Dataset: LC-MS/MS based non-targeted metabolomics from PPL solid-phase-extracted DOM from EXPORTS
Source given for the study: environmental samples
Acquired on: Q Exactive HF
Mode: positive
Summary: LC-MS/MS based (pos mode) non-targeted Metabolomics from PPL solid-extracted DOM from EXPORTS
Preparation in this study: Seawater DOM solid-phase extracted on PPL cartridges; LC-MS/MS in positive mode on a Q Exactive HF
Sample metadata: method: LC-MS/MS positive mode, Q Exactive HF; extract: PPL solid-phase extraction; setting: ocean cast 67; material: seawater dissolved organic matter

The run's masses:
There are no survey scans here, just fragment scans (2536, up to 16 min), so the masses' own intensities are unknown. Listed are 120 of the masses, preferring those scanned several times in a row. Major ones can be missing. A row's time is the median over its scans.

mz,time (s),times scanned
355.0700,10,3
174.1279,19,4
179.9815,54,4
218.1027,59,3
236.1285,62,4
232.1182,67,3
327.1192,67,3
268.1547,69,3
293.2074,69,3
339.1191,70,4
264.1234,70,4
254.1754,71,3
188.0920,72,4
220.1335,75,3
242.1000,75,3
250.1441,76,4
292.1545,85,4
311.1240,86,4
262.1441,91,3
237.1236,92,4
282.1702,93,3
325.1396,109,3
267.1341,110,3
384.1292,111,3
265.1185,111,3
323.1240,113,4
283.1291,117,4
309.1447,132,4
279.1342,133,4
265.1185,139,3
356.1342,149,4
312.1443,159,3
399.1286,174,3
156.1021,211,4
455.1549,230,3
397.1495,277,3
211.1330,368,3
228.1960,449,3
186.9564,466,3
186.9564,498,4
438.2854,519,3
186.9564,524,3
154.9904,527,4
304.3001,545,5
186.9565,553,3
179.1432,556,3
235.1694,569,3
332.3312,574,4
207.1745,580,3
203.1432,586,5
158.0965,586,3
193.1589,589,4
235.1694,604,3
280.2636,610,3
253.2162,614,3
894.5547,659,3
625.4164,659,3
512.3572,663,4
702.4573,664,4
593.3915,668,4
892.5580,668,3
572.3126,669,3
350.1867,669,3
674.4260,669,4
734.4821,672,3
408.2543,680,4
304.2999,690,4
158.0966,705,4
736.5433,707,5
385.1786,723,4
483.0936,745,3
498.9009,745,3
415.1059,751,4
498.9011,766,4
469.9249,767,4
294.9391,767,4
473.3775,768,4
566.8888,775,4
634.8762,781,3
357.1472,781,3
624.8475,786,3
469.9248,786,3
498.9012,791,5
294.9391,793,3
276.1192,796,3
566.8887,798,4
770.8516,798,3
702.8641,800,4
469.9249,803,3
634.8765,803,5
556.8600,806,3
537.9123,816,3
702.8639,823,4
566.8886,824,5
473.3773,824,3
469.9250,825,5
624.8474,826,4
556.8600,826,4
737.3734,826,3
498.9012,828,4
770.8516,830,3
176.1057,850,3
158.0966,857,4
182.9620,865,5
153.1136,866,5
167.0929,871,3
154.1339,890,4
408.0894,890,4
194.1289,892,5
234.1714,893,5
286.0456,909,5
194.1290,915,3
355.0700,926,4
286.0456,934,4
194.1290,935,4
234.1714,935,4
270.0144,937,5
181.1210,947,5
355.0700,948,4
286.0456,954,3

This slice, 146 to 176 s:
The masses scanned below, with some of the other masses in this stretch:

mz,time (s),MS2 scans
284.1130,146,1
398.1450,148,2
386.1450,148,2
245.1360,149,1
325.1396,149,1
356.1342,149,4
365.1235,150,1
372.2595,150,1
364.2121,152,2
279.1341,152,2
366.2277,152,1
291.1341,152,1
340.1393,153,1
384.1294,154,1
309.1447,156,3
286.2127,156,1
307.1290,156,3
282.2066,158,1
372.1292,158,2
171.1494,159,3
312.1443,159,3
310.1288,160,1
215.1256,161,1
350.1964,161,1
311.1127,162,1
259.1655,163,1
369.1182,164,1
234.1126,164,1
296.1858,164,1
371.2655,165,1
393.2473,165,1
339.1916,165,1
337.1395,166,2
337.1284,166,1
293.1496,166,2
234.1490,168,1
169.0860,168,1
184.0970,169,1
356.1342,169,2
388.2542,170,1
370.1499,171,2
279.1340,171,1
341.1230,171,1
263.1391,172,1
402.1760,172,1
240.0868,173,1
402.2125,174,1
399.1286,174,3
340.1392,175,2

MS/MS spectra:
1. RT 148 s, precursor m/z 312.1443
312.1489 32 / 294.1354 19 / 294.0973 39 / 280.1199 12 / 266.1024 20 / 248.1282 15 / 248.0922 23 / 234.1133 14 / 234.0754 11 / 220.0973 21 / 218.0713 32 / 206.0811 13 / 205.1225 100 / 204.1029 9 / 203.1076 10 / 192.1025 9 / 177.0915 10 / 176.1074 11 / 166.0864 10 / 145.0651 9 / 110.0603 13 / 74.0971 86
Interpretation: Composition C15H22NO6+; not identified further. Confidence 0.99.
Peak formulas, by exact mass:
74.0971 C4H12N+
110.0603 C6H8NO+
145.0651 C10H9O+ (C5H13NO5 lost)
166.0864 C9H12NO2+ (C6H10O4 lost)
176.1074 C11H14NO+ (C4H8O5 lost)
177.0915 C11H13O2+ (C4H9NO4 lost)
192.1025 C11H14NO2+ (C4H8O4 lost)
203.1076 C13H15O2+ (C2H7NO4 lost)
204.1029 C12H14NO2+ (C3H8O4 lost)
205.1225 C13H17O2+ (C2H5NO4 lost)
206.0811 C11H12NO3+ (C4H10O3 lost)
220.0973 C12H14NO3+ (C3H8O3 lost)
234.1133 C13H16NO3+ (C2H6O3 lost)
248.0922 C13H14NO4+
248.1282 C14H18NO3+ (CH2O2 + H2O lost)
266.1024 C13H16NO5+ (C2H6O lost)
280.1199 C14H18NO5+ (CH4O lost)
294.1354 C15H20NO5+ (H2O lost)
312.1489 C15H22NO6+ precursor
Ranked candidates for C15H21NO6 [M+H]+:
Domoic acid, CC(=CC=CC(C)C(=O)O)C1CNC(C(=O)O)C1CC(=O)O 9%
CC(C)CC(NC(Cc1ccc(O)c(O)c1)C(=O)O)C(=O)O 6%
O=C(O)CC(C(=O)O)N(C(=O)C1CCCCC1)C(=O)C1CC1 (in silico) 3%
not listed 82%

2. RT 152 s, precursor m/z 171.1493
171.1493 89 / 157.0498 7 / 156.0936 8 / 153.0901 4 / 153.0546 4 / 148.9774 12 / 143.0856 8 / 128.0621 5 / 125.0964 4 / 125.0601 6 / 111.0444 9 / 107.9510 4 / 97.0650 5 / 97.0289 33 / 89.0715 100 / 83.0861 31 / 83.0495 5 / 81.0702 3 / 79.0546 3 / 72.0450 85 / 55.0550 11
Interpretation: Tentatively 3-Cyclohexyl-1,1-dimethylurea, CN(C)C(=O)NC1CCCCC1 (C9H18N2O, [M+H]+). Confidence 0.63.
Peak formulas, by exact mass:
55.0550 C4H7+ (C5H12N2O lost)
72.0450 C3H6NO+ (C6H13N lost)
83.0495 C5H7O+ (C4H12N2 lost)
83.0861 C6H11+ (C3H8N2O lost)
89.0715 C3H9N2O+ (C6H10 lost)
97.0650 C6H9O+ (C3H10N2 lost)
171.1493 C9H19N2O+ precursor
Ranked candidates for C9H18N2O [M+H]+:
3-Cyclohexyl-1,1-dimethylurea, CN(C)C(=O)NC1CCCCC1 63%
not listed 37%

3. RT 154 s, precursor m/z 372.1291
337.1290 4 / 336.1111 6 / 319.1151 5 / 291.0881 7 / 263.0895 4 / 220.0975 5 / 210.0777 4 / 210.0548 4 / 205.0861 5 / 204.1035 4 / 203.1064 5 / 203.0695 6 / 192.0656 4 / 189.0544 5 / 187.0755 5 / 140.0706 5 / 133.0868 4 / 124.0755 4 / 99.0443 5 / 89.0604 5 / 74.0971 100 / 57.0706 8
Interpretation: Best ion formula, uncertain: C16H22NO9+. Confidence 0.62.
Peak formulas, by exact mass:
57.0706 C4H9+
74.0971 C4H12N+
89.0604 C4H9O2+
99.0443 C5H7O2+
124.0755 C7H10NO+
133.0868 C6H13O3+
140.0706 C7H10NO2+
187.0755 C12H11O2+ (C4H11NO7 lost)
189.0544 C11H9O3+ (C5H13NO6 lost)
204.1035 C12H14NO2+ (C4H8O7 lost)
205.0861 C12H13O3+ (C4H9NO6 lost)
210.0548 C13H8NO2+
210.0777 C10H12NO4+ (C6H10O5 lost)
220.0975 C12H14NO3+ (C4H8O6 lost)
291.0881 C15H15O6+

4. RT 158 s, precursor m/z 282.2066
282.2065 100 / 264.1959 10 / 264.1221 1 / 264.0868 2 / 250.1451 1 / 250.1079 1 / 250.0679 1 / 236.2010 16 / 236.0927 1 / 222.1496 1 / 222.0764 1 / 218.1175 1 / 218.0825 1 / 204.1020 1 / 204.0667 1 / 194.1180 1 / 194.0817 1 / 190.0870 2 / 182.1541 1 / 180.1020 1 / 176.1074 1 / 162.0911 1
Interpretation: Composition C16H28NO3+; not identified further. Confidence 0.99.
Peak formulas, by exact mass:
182.1541 C11H20NO+ (C5H8O2 lost)
194.1180 C11H16NO2+ (C5H12O lost)
222.1496 C13H20NO2+ (C3H8O lost)
236.2010 C15H26NO+ (CH2O2 lost)
264.1959 C16H26NO2+ (H2O lost)
282.2065 C16H28NO3+ precursor

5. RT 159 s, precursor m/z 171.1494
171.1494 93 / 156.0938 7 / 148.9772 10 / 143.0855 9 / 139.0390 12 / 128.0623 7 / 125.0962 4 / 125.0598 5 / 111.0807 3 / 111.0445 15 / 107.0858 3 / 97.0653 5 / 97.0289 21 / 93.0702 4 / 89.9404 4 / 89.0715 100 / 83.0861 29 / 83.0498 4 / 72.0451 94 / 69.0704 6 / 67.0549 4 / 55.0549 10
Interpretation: Tentatively 3-Cyclohexyl-1,1-dimethylurea, CN(C)C(=O)NC1CCCCC1 (C9H18N2O, [M+H]+). Confidence 0.62.
Peak formulas, by exact mass:
55.0549 C4H7+ (C5H12N2O lost)
69.0704 C5H9+ (C4H10N2O lost)
72.0451 C3H6NO+ (C6H13N lost)
83.0498 C5H7O+ (C4H12N2 lost)
83.0861 C6H11+ (C3H8N2O lost)
89.0715 C3H9N2O+ (C6H10 lost)
93.0702 C7H9+
97.0653 C6H9O+ (C3H10N2 lost)
171.1494 C9H19N2O+ precursor
Ranked candidates for C9H18N2O [M+H]+:
3-Cyclohexyl-1,1-dimethylurea, CN(C)C(=O)NC1CCCCC1 62%
not listed 38%

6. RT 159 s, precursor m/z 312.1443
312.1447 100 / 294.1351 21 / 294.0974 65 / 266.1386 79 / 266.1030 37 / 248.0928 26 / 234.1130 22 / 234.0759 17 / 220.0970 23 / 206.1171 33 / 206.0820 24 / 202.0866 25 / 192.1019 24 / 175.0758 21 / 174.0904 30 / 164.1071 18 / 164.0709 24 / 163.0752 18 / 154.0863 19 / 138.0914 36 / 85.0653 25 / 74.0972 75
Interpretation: C15H22NO6+; most likely C15H21NO6 as [M+H]+. No structure assigned. Confidence 0.90.
Peak formulas, by exact mass:
74.0972 C4H12N+
85.0653 C5H9O+
138.0914 C8H12NO+ (C7H10O5 lost)
154.0863 C8H12NO2+ (C7H10O4 lost)
163.0752 C10H11O2+ (C5H11NO4 lost)
164.0709 C9H10NO2+ (C6H12O4 lost)
164.1071 C10H14NO+ (C5H8O5 lost)
175.0758 C11H11O2+ (C4H11NO4 lost)
192.1019 C11H14NO2+ (C4H8O4 lost)
202.0866 C12H12NO2+
206.0820 C11H12NO3+ (C4H10O3 lost)
220.0970 C12H14NO3+ (C3H8O3 lost)
234.1130 C13H16NO3+ (C2H6O3 lost)
248.0928 C13H14NO4+
266.1030 C13H16NO5+ (C2H6O lost)
294.1351 C15H20NO5+ (H2O lost)
312.1447 C15H22NO6+ precursor
Ranked candidates for C15H21NO6 [M+H]+:
Domoic acid, CC(=CC=CC(C)C(=O)O)C1CNC(C(=O)O)C1CC(=O)O 39%
not listed 61%

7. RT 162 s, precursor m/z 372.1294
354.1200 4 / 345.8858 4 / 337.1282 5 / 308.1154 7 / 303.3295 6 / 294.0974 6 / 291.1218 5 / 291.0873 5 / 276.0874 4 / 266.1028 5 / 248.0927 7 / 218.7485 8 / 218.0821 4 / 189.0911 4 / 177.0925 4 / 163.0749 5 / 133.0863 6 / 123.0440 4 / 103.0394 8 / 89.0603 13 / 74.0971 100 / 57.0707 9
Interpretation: Best ion formula, uncertain: C16H22NO9+. Confidence 0.80.
Peak formulas, by exact mass:
57.0707 C4H9+
74.0971 C4H12N+
89.0603 C4H9O2+
103.0394 C4H7O3+
133.0863 C6H13O3+
189.0911 C12H13O2+ (C4H9NO7 lost)
218.0821 C12H12NO3+ (C4H10O6 lost)
248.0927 C13H14NO4+ (C3H8O5 lost)
266.1028 C13H16NO5+ (C3H6O4 lost)
276.0874 C14H14NO5+
291.0873 C15H15O6+
294.0974 C14H16NO6+ (C2H6O3 lost)
354.1200 C16H20NO8+ (H2O lost)

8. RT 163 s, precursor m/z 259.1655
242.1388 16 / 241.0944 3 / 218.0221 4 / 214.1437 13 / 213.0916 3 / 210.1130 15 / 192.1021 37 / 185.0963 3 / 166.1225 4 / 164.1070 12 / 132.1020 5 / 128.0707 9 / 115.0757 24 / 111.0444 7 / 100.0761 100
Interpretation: C12H23N2O4+; most likely C12H22N2O4 as [M+H]+. No structure assigned. Confidence 0.79.
Peak formulas, by exact mass:
100.0761 C5H10NO+ (C7H13NO3 lost)
111.0444 C6H7O2+ (C6H16N2O2 lost)
115.0757 C6H11O2+ (C6H12N2O2 lost)
128.0707 C6H10NO2+ (C6H13NO2 lost)
132.1020 C6H14NO2+ (C6H9NO2 lost)
164.1070 C10H14NO+
192.1021 C11H14NO2+
210.1130 C11H16NO3+
214.1437 C11H20NO3+ (CH3NO lost)
242.1388 C12H20NO4+ (NH3 lost)

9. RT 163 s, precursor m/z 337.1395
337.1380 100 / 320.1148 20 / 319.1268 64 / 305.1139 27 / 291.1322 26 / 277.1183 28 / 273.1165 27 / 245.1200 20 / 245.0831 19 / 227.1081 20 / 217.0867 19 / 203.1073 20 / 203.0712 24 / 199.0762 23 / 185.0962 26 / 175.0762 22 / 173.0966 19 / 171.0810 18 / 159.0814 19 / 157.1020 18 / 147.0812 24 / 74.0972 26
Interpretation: Neutral losses: NH3 to 320.1148, CH4O to 305.1139, C2H4O2 to 277.1183. By mass alone: 157.1020 C12H13+, 74.0972 C4H12N+. No formula scored well. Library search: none.

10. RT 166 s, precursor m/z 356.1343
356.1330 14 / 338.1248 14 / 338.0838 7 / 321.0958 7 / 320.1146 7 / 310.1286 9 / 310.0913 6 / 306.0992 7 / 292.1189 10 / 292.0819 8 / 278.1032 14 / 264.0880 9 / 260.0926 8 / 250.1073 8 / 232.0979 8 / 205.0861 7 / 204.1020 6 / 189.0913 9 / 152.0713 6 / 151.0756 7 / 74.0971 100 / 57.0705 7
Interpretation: C16H22NO8+; most likely C16H21NO8 as [M+H]+. No structure assigned. Confidence 0.84.
Peak formulas, by exact mass:
57.0705 C4H9+
74.0971 C4H12N+
151.0756 C9H11O2+
152.0713 C8H10NO2+
189.0913 C12H13O2+ (C4H9NO6 lost)
204.1020 C12H14NO2+ (C4H8O6 lost)
205.0861 C12H13O3+ (C4H9NO5 lost)
232.0979 C13H14NO3+ (C3H8O5 lost)
260.0926 C14H14NO4+
264.0880 C13H14NO5+ (C3H8O3 lost)
278.1032 C14H16NO5+ (C2H6O3 lost)
292.0819 C14H14NO6+
292.1189 C15H18NO5+ (CH2O2 + H2O lost)
306.0992 C15H16NO6+
310.1286 C15H20NO6+ (CH2O2 lost)
320.1146 C16H18NO6+ (2 H2O lost)
338.1248 C16H20NO7+ (H2O lost)
356.1330 C16H22NO8+ precursor

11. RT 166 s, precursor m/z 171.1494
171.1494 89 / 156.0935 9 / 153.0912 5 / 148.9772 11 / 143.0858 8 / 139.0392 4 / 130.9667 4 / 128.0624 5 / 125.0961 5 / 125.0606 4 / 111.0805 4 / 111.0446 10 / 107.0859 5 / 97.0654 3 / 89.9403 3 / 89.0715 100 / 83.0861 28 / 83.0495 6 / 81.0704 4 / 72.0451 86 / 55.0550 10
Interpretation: Tentatively 3-Cyclohexyl-1,1-dimethylurea, CN(C)C(=O)NC1CCCCC1 (C9H18N2O, [M+H]+). Confidence 0.63.
Peak formulas, by exact mass:
55.0550 C4H7+ (C5H12N2O lost)
72.0451 C3H6NO+ (C6H13N lost)
81.0704 C6H9+ (C3H10N2O lost)
83.0495 C5H7O+ (C4H12N2 lost)
83.0861 C6H11+ (C3H8N2O lost)
89.0715 C3H9N2O+ (C6H10 lost)
107.0859 C8H11+
111.0805 C7H11O+ (C2H8N2 lost)
125.0961 C8H13O+ (CH6N2 lost)
171.1494 C9H19N2O+ precursor
Ranked candidates for C9H18N2O [M+H]+:
3-Cyclohexyl-1,1-dimethylurea, CN(C)C(=O)NC1CCCCC1 63%
not listed 37%

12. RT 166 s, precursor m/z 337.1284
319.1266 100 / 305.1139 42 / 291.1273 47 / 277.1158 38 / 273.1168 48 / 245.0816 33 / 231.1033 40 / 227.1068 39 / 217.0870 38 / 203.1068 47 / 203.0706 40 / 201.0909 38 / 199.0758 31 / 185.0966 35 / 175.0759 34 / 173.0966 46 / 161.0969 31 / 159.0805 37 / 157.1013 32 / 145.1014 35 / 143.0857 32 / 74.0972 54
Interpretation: Neutral losses: C6H10O5 to 175.0759, C6H8O6 to 161.0969. By mass alone: 159.0805 C11H11O+, 157.1013 C12H13+, 145.1014 C11H13+, 143.0857 C11H11+, 74.0972 C4H12N+. No formula scored well. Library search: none.

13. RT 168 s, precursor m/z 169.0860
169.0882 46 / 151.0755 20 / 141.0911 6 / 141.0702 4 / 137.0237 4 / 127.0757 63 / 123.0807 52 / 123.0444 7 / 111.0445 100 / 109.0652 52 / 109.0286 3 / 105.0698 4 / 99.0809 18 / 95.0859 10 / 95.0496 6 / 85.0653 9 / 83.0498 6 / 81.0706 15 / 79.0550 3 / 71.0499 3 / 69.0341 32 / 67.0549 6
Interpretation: Composition C9H13O3+; not identified further. Confidence 1.00.
Peak formulas, by exact mass:
67.0549 C5H7+ (C4H6O3 lost)
69.0341 C4H5O+ (C5H8O2 lost)
81.0706 C6H9+ (C3H4O3 lost)
83.0498 C5H7O+ (C4H6O2 lost)
85.0653 C5H9O+ (C4H4O2 lost)
95.0496 C6H7O+ (C3H6O2 lost)
95.0859 C7H11+ (C2H2O3 lost)
99.0809 C6H11O+ (C3H2O2 lost)
105.0698 C8H9+ (CH2O2 + H2O lost)
109.0652 C7H9O+ (C2H4O2 lost)
111.0445 C6H7O2+ (C3H6O lost)
123.0444 C7H7O2+ (C2H6O lost)
123.0807 C8H11O+ (CH2O2 lost)
127.0757 C7H11O2+ (C2H2O lost)
141.0911 C8H13O2+ (CO lost)
151.0755 C9H11O2+ (H2O lost)
169.0882 C9H13O3+ precursor
Ranked candidates for C9H12O3 [M+H]+:
3-methyl-2-(3-oxobutyl)-2H-furan-5-one, CC(=O)CCC1OC(=O)C=C1C 18%
Epoxyoxophorone, CC1(C)CC(=O)C2OC2(C)C1=O 4%
2-(3-oxobutyl)cyclopentane-1,3-dione, CC(=O)CCC1C(=O)CCC1=O 3%
CC(=O)CCC1=C(C)COC1=O (in silico) 3%
not listed 72%

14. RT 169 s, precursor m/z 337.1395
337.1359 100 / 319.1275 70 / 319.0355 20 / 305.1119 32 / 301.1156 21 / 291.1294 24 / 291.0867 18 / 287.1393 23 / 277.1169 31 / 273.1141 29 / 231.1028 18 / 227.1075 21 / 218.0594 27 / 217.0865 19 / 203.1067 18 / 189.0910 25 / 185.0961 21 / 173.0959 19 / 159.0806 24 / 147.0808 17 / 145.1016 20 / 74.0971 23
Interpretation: By mass alone: 159.0806 C11H11O+, 145.1016 C11H13+, 74.0971 C4H12N+. No formula scored well. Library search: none.

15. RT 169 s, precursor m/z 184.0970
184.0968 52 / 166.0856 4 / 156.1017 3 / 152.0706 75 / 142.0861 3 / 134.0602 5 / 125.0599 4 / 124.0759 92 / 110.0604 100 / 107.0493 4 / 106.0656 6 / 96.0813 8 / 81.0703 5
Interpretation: C9H14NO3+; most likely C9H13NO3 as [M+H]+. No structure assigned. Confidence 0.82.
Peak formulas, by exact mass:
81.0703 C6H9+ (C3H5NO3 lost)
96.0813 C6H10N+ (C3H4O3 lost)
106.0656 C7H8N+ (C2H6O3 lost)
110.0604 C6H8NO+ (C3H6O2 lost)
124.0759 C7H10NO+ (C2H4O2 lost)
134.0602 C8H8NO+
152.0706 C8H10NO2+ (CH4O lost)
184.0968 C9H14NO3+ precursor

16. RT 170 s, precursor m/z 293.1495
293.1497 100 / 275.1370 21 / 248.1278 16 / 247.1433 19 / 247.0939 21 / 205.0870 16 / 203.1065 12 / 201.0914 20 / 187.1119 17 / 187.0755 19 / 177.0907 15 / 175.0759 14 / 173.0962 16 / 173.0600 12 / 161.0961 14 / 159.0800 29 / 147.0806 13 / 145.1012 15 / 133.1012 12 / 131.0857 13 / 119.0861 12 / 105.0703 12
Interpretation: Composition C15H21N2O4+; not identified further. A better scan would help confirm this. Confidence 0.96.
Peak formulas, by exact mass:
105.0703 C8H9+ (C7H12N2O4 lost)
119.0861 C9H11+ (C6H10N2O4 lost)
131.0857 C10H11+ (C5H10N2O4 lost)
133.1012 C10H13+ (C5H8N2O4 lost)
145.1012 C11H13+ (C4H8N2O4 lost)
147.0806 C10H11O+ (C5H10N2O3 lost)
159.0800 C11H11O+ (C4H10N2O3 lost)
161.0961 C11H13O+ (C4H8N2O3 lost)
173.0600 C11H9O2+ (C4H12N2O2 lost)
173.0962 C12H13O+ (C3H8N2O3 lost)
175.0759 C11H11O2+ (C4H10N2O2 lost)
177.0907 C11H13O2+ (C4H8N2O2 lost)
187.0755 C12H11O2+ (C3H10N2O2 lost)
187.1119 C13H15O+ (C2H6N2O3 lost)
201.0914 C13H13O2+ (C2H8N2O2 lost)
203.1065 C13H15O2+ (C2H6N2O2 lost)
205.0870 C12H13O3+ (C3H8N2O lost)
293.1497 C15H21N2O4+ precursor
Ranked candidates for C15H20N2O4 [M+H]+:
Bripiodionen, CC(C)C1OC(=C2C(=O)C(CC(N)=O)N=C2O)C=CC1C 10%
Epiderstatin, CC1CC(C)C(O)=NC1=CC(=O)CC1CC(=O)N=C(O)C1 9%
not listed 81%

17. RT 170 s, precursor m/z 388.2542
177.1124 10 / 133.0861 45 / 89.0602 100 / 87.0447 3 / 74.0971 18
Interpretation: Best structure, with high confidence: Octaethylene glycol, OCCOCCOCCOCCOCCOCCOCCOCCO (C16H34O9, [M+NH4]+). Confidence 0.90. Class: Organooxygen compounds.
Peak formulas, by exact mass:
89.0602 C4H9O2+
133.0861 C6H13O3+
177.1124 C8H17O4+
Ranked candidates for C16H34O9 [M+NH4]+:
Octaethylene glycol, OCCOCCOCCOCCOCCOCCOCCOCCO 90%
not listed 10%

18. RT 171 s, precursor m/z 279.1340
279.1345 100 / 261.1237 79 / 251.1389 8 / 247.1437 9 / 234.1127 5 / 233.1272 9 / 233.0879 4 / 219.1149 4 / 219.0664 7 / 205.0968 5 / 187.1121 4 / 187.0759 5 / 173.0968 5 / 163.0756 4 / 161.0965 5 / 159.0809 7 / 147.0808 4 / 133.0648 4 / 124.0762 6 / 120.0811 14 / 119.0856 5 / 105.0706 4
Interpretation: Composition C14H19N2O4+; not identified further. Confidence 0.91.
Peak formulas, by exact mass:
105.0706 C8H9+ (C6H10N2O4 lost)
119.0856 C9H11+ (C5H8N2O4 lost)
120.0811 C8H10N+ (C6H9NO4 lost)
124.0762 C7H10NO+ (C7H9NO3 lost)
133.0648 C9H9O+ (C5H10N2O3 lost)
147.0808 C10H11O+ (C4H8N2O3 lost)
159.0809 C11H11O+ (C3H8N2O3 lost)
161.0965 C11H13O+ (C3H6N2O3 lost)
163.0756 C10H11O2+ (C4H8N2O2 lost)
173.0968 C12H13O+ (C2H6N2O3 lost)
187.0759 C12H11O2+ (C2H8N2O2 lost)
187.1121 C13H15O+ (CH4N2O3 lost)
219.0664 C12H11O4+ (C2H8N2 lost)
234.1127 C13H16NO3+ (CH3NO lost)
261.1237 C14H17N2O3+ (H2O lost)
279.1345 C14H19N2O4+ precursor

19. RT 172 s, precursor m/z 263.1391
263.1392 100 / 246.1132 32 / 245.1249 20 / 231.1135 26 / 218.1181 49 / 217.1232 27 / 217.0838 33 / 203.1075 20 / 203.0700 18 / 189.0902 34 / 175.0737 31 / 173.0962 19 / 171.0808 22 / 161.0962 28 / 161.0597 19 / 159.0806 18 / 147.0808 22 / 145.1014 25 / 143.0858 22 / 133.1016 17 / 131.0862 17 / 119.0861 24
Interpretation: Composition C14H19N2O3+; not identified further. Confidence 1.00.
Peak formulas, by exact mass:
119.0861 C9H11+ (C5H8N2O3 lost)
131.0862 C10H11+ (C4H8N2O3 lost)
133.1016 C10H13+ (C4H6N2O3 lost)
143.0858 C11H11+ (C3H8N2O3 lost)
145.1014 C11H13+ (C3H6N2O3 lost)
147.0808 C10H11O+ (C4H8N2O2 lost)
159.0806 C11H11O+ (C3H8N2O2 lost)
161.0597 C10H9O2+ (C4H10N2O lost)
161.0962 C11H13O+ (C3H6N2O2 lost)
171.0808 C12H11O+ (C2H8N2O2 lost)
173.0962 C12H13O+ (C2H6N2O2 lost)
203.1075 C13H15O2+ (CH4N2O lost)
218.1181 C13H16NO2+ (CH3NO lost)
231.1135 C13H15N2O2+ (CH4O lost)
246.1132 C14H16NO3+ (NH3 lost)
263.1392 C14H19N2O3+ precursor

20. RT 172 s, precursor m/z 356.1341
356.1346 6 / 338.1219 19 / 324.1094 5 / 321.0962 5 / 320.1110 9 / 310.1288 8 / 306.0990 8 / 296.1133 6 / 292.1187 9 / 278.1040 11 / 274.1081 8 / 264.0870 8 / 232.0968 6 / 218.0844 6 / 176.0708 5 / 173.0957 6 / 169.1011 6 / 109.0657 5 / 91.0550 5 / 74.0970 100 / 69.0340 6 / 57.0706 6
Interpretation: Composition C16H22NO8+; not identified further. Confidence 0.98.
Peak formulas, by exact mass:
57.0706 C4H9+
69.0340 C4H5O+
74.0970 C4H12N+
91.0550 C7H7+
109.0657 C7H9O+
169.1011 C13H13+ (C3H9NO8 lost)
173.0957 C12H13O+ (C4H9NO7 lost)
176.0708 C10H10NO2+ (C6H12O6 lost)
232.0968 C13H14NO3+ (C3H8O5 lost)
264.0870 C13H14NO5+ (C3H8O3 lost)
274.1081 C15H16NO4+
278.1040 C14H16NO5+ (C2H6O3 lost)
292.1187 C15H18NO5+ (CH2O2 + H2O lost)
296.1133 C14H18NO6+ (C2H4O2 lost)
306.0990 C15H16NO6+
310.1288 C15H20NO6+ (CH2O2 lost)
324.1094 C15H18NO7+ (CH4O lost)
356.1346 C16H22NO8+ precursor

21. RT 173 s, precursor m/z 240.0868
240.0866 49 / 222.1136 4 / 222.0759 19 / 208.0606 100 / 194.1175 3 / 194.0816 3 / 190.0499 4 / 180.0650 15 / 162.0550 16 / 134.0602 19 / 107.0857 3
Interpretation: C11H14NO5+; most likely C11H13NO5 as [M+H]+. No structure assigned. Confidence 0.97.
Peak formulas, by exact mass:
134.0602 C8H8NO+ (C3H6O4 lost)
162.0550 C9H8NO2+ (C2H6O3 lost)
190.0499 C10H8NO3+
208.0606 C10H10NO4+ (CH4O lost)
222.0759 C11H12NO4+ (H2O lost)
240.0866 C11H14NO5+ precursor

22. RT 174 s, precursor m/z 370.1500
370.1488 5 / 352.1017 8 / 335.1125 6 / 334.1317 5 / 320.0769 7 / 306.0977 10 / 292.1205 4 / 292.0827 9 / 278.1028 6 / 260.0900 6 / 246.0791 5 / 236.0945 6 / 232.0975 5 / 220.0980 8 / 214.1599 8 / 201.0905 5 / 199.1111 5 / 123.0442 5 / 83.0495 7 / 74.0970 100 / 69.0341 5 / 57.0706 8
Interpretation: Best ion formula, uncertain: C17H24NO8+. A better scan would help confirm this. Confidence 0.79.
Peak formulas, by exact mass:
57.0706 C4H9+
69.0341 C4H5O+
74.0970 C4H12N+
83.0495 C5H7O+
123.0442 C7H7O2+
214.1599 C15H20N+ (C2H4O8 lost)
220.0980 C12H14NO3+ (C5H10O5 lost)
232.0975 C13H14NO3+ (C4H10O5 lost)
278.1028 C14H16NO5+ (C3H8O3 lost)
292.0827 C14H14NO6+
306.0977 C15H16NO6+
370.1488 C17H24NO8+ precursor

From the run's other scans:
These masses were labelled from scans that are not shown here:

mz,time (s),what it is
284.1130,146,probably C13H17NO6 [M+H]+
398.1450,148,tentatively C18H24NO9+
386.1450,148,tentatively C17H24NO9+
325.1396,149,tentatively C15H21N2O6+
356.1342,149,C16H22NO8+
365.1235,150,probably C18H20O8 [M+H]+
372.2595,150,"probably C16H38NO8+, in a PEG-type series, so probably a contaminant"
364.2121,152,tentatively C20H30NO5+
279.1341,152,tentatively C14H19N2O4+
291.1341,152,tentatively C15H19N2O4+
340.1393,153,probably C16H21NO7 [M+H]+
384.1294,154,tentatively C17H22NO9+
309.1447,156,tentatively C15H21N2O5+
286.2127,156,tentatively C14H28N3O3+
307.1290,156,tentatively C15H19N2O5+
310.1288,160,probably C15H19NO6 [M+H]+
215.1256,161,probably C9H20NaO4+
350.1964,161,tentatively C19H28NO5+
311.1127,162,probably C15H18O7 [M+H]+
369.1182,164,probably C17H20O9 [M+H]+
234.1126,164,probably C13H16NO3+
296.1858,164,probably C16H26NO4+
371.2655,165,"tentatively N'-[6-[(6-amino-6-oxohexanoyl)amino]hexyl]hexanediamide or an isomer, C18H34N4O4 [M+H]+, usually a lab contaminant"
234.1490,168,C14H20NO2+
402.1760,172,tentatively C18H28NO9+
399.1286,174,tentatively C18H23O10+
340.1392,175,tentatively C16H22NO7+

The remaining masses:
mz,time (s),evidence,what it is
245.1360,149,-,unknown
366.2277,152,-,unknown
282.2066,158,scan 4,C16H28NO3+
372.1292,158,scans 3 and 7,tentatively C16H22NO9+
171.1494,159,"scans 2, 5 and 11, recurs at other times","tentatively 3-Cyclohexyl-1,1-dimethylurea, C9H18N2O [M+H]+ (perhaps background, or a peak's tail)"
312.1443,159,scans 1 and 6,probably C15H21NO6 [M+H]+
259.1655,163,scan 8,probably C12H22N2O4 [M+H]+
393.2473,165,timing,"probably [M+Na]+ of the molecule that gives 371.2655 (C18H34N4O4), usually a lab contaminant"
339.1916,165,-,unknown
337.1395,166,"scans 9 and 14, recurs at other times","unknown (perhaps background, or a peak's tail)"
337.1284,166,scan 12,unknown
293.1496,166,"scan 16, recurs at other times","probably C15H21N2O4+ (perhaps background, or a peak's tail)"
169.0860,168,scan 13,C9H13O3+
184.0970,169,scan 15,probably C9H13NO3 [M+H]+
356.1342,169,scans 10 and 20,probably C16H21NO8 [M+H]+
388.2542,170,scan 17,"Octaethylene glycol, C16H34O9 [M+NH4]+, usually a lab contaminant"
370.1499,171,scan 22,tentatively C17H24NO8+
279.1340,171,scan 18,C14H19N2O4+
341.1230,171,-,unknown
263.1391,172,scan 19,C14H19N2O3+
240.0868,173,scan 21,probably C11H13NO5 [M+H]+
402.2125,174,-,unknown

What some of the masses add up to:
- At 165 s, 2 masses probably come from one molecule, tentatively N'-[6-[(6-amino-6-oxohexanoyl)amino]hexyl]hexanediamide or an isomer (C18H34N4O4), usually a lab contaminant: 371.2655 [M+H]+ and 393.2473 [M+Na]+.